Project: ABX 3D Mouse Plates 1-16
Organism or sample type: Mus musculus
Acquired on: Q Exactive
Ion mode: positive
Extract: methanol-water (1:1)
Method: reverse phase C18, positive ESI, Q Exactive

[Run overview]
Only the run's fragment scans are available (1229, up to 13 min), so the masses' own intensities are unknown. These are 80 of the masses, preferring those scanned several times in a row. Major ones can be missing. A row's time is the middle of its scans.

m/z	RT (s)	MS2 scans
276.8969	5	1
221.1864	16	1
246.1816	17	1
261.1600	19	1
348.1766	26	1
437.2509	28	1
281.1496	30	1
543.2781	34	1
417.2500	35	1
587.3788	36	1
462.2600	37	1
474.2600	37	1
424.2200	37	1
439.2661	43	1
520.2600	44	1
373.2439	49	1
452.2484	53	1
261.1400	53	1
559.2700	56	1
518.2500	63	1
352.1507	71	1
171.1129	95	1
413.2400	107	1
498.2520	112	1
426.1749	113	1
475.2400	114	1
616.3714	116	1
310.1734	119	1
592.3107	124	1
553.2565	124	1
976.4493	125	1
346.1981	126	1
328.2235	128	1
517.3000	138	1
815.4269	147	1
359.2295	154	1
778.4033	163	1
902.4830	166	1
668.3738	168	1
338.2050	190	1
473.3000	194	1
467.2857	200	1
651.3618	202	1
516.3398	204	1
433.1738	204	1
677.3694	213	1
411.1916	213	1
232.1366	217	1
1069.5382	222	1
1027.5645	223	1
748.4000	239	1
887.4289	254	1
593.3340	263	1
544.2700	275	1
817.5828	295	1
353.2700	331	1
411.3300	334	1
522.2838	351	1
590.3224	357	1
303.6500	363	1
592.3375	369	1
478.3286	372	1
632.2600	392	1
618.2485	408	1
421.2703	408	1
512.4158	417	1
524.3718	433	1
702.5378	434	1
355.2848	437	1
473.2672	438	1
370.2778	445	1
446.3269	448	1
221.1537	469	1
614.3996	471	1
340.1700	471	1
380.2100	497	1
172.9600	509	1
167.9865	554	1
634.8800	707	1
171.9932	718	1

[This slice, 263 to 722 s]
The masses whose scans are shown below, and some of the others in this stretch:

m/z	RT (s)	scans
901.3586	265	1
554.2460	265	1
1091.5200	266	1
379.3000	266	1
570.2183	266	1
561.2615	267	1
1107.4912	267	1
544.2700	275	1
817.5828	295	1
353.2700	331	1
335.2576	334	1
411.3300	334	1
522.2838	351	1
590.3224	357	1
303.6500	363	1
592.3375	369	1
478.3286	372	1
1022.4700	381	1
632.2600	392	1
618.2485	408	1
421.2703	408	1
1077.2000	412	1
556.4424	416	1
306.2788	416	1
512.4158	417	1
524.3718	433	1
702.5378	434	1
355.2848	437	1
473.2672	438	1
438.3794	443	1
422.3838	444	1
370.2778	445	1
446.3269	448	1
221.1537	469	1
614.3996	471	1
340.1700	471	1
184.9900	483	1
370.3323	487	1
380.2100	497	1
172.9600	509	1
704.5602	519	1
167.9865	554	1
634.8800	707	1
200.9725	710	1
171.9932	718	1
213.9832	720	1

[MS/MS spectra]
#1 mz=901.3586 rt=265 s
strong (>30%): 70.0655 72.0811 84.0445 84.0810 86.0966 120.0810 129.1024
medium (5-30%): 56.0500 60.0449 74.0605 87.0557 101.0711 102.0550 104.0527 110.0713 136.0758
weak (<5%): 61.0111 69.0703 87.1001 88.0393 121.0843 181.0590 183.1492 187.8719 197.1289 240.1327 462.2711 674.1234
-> Tentative composition C48H54N4NaO12+. Another ion of the same compound would help confirm this.
Annotated peaks:
  56.0500 C3H6N+
  60.0449 C2H6NO+
  70.0655 C4H8N+
  72.0811 C4H10N+
  74.0605 C3H8NO+
  84.0445 C4H6NO+
  84.0810 C5H10N+
  86.0966 C5H12N+
  87.0557 C3H7N2O+
  88.0393 C3H6NO2+
  101.0711 C4H9N2O+
  102.0550 C4H8NO2+
  110.0713 C5H8N3+
  120.0810 C8H10N+
  136.0758 C8H10NO+
  197.1289 C10H17N2O2+

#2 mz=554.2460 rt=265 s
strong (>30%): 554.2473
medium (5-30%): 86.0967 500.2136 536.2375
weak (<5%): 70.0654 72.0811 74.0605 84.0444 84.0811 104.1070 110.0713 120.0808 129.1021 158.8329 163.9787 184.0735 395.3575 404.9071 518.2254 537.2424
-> Neutral losses: H2O to 536.2375, 2 H2O to 518.2254, 3 H2O to 500.2136. By mass alone: 120.0808 C8H10N+, 110.0713 C5H8N3+, 104.1070 C5H14NO+, 86.0967 C5H12N+, 84.0811 C5H10N+, 84.0444 C4H6NO+, 74.0605 C3H8NO+, 72.0811 C4H10N+, 70.0654 C4H8N+. Possible markers: 70.0654 (proline immonium). Tentative formulas, best first: C24H36N5O10+ 0.20. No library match.

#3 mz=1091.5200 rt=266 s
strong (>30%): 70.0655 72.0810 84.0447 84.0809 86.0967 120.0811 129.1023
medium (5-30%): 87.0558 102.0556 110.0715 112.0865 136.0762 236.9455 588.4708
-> By mass alone: 136.0762 C8H10NO+, 120.0811 C8H10N+, 112.0865 C5H10N3+, 110.0715 C5H8N3+, 102.0556 C4H8NO2+, 87.0558 C3H7N2O+, 86.0967 C5H12N+, 84.0809 C5H10N+, 84.0447 C4H6NO+, 72.0810 C4H10N+, 70.0655 C4H8N+. Possible markers: 120.0811 (phenylalanine immonium), 110.0715 (histidine immonium), 86.0967 (leucine or isoleucine immonium). No formula scored well. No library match.

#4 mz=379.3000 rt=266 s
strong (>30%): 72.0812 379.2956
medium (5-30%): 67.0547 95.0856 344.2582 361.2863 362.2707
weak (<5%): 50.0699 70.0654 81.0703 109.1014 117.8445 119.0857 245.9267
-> By mass alone: 119.0857 C9H11+, 109.1014 C8H13+, 95.0856 C7H11+, 81.0703 C6H9+, 72.0812 C4H10N+, 70.0654 C4H8N+, 67.0547 C5H7+. No formula scored well. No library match.

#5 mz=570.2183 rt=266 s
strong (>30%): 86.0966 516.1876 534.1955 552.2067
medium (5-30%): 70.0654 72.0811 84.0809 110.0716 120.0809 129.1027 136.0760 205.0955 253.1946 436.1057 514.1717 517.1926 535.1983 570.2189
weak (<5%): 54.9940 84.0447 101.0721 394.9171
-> Neutral losses: H2O to 552.2067, 3 H2O to 516.1876. By mass alone: 136.0760 C8H10NO+, 120.0809 C8H10N+, 110.0716 C5H8N3+, 86.0966 C5H12N+, 84.0809 C5H10N+, 72.0811 C4H10N+, 70.0654 C4H8N+. Possible markers: 120.0809 (phenylalanine immonium), 86.0966 (leucine or isoleucine immonium), 84.0809 (lysine or pipecolate immonium). No formula scored well. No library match.

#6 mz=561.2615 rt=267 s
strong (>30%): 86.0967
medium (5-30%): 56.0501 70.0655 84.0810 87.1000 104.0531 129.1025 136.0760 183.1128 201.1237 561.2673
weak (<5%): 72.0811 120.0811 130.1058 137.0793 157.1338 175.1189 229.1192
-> By mass alone: 136.0760 C8H10NO+, 86.0967 C5H12N+, 84.0810 C5H10N+, 70.0655 C4H8N+, 56.0501 C3H6N+. Possible markers: 136.0760 (tyrosine immonium), 86.0967 (leucine or isoleucine immonium), 84.0810 (lysine or pipecolate immonium). No formula scored well. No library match.

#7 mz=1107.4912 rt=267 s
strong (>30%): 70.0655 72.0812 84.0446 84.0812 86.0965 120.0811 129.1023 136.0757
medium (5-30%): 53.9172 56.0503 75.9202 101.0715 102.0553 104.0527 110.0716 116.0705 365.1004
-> By mass alone: 136.0757 C8H10NO+, 120.0811 C8H10N+, 116.0705 C5H10NO2+, 110.0716 C5H8N3+, 102.0553 C4H8NO2+, 101.0715 C4H9N2O+, 86.0965 C5H12N+, 84.0812 C5H10N+, 84.0446 C4H6NO+, 72.0812 C4H10N+, 70.0655 C4H8N+, 56.0503 C3H6N+. Possible markers: 136.0757 (tyrosine immonium), 120.0811 (phenylalanine immonium), 86.0965 (leucine or isoleucine immonium). No formula scored well. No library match.

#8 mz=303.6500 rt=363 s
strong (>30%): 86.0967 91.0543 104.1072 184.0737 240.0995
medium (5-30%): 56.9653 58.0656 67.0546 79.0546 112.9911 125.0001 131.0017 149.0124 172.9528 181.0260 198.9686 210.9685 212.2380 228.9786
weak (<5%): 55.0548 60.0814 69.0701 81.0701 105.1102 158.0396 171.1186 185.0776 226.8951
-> By mass alone: 91.0543 C7H7+, 86.0967 C5H12N+, 79.0546 C6H7+, 67.0546 C5H7+, 58.0656 C3H8N+. Possible markers: 91.0543 (benzyl or tropylium). No formula scored well. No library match.

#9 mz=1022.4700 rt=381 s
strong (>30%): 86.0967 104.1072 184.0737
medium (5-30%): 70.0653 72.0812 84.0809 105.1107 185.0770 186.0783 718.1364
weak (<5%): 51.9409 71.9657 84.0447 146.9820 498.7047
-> By mass alone: 104.1072 C5H14NO+, 86.0967 C5H12N+, 84.0809 C5H10N+, 72.0812 C4H10N+, 70.0653 C4H8N+. Possible markers: 104.1072 (choline). No formula scored well. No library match.

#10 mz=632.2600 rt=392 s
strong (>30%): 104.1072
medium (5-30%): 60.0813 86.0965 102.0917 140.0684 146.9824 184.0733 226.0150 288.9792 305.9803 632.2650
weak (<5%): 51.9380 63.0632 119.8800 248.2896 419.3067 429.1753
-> By mass alone: 104.1072 C5H14NO+, 102.0917 C5H12NO+, 86.0965 C5H12N+, 60.0813 C3H10N+. Possible markers: 104.1072 (choline). No formula scored well. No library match.

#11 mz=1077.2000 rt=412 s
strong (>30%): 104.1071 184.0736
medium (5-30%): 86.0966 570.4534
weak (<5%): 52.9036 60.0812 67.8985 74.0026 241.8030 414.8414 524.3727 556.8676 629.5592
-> By mass alone: 104.1071 C5H14NO+, 86.0966 C5H12N+. Possible markers: 104.1071 (choline). No formula scored well. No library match.

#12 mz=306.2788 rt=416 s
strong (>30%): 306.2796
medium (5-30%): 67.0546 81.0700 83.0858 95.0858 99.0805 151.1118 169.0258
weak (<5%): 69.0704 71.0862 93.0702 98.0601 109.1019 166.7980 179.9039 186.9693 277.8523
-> The ion is C20H36NO+.
Annotated peaks:
  67.0546 C5H7+
  69.0704 C5H9+
  71.0862 C5H11+
  81.0700 C6H9+
  83.0858 C6H11+
  93.0702 C7H9+
  95.0858 C7H11+
  98.0601 C5H8NO+
  99.0805 C6H11O+
  109.1019 C8H13+ (C12H23NO lost)
  151.1118 C10H15O+ (C10H21N lost)
  306.2796 C20H36NO+ precursor

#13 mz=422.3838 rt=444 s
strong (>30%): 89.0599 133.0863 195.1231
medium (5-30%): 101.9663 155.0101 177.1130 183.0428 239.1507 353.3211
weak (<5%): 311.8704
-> Likely formula C23H48O5 ([M+NH4]+, ion C23H52NO5+).
Structure candidates for C23H48O5 [M+NH4]+, most likely first:
  2-[2-[2-(2-pentadecoxyethoxy)ethoxy]ethoxy]ethanol, CCCCCCCCCCCCCCCOCCOCCOCCOCCO, p=0.48
  something else, p=0.52
Annotated peaks:
  195.1231 C8H19O5+

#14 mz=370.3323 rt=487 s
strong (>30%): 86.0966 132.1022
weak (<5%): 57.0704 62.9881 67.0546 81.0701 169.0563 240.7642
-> Likely formula C22H43NO3 ([M+H]+, ion C22H44NO3+).
Annotated peaks:
  86.0966 C5H12N+
  132.1022 C6H14NO2+

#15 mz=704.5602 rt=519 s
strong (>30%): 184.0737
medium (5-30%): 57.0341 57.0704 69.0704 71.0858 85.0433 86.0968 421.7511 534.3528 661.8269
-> [M+H]+ of PC O-31:1, C39H78NO7P (rule-based lipid annotation). Only the total of carbons and double bonds is known.
Annotated peaks:
  57.0341 C3H5O+
  57.0704 C4H9+
  69.0704 C5H9+
  71.0858 C5H11+
  86.0968 C5H12N+
  184.0737 C5H15NO4P+

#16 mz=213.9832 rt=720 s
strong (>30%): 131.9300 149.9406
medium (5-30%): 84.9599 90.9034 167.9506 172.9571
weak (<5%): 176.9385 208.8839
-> Likely inorganic or metal-containing ion.

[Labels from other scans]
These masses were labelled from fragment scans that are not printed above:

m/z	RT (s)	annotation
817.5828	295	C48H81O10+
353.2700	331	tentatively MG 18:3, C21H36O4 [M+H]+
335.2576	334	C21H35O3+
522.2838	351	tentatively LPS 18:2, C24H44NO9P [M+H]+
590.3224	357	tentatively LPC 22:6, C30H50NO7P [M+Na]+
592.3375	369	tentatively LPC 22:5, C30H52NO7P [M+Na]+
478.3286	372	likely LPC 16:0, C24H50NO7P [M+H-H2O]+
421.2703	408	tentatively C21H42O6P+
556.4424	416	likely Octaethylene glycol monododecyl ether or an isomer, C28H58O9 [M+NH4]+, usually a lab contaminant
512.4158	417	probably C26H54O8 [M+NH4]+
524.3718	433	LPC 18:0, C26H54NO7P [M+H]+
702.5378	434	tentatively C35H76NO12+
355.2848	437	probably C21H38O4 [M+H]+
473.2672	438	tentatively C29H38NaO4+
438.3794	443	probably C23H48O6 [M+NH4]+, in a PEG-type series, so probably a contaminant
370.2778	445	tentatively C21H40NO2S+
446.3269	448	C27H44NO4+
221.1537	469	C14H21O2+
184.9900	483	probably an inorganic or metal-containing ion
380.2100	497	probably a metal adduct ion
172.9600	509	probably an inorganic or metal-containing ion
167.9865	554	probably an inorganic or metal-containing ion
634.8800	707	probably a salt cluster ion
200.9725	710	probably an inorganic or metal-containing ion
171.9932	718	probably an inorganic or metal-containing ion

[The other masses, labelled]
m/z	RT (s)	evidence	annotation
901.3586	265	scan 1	tentatively C48H54N4NaO12+
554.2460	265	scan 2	no label
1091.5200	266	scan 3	no label
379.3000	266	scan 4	no label
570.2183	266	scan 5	no label
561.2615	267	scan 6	no label
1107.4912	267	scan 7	no label
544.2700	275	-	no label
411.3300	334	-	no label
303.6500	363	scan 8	no label
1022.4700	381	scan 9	no label
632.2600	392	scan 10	no label
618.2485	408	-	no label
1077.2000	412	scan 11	no label
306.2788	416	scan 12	C20H36NO+
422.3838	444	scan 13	probably C23H48O5 [M+NH4]+
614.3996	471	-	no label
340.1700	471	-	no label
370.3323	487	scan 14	probably C22H43NO3 [M+H]+
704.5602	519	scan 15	PC O-31:1, C39H78NO7P [M+H]+
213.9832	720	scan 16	probably an inorganic or metal-containing ion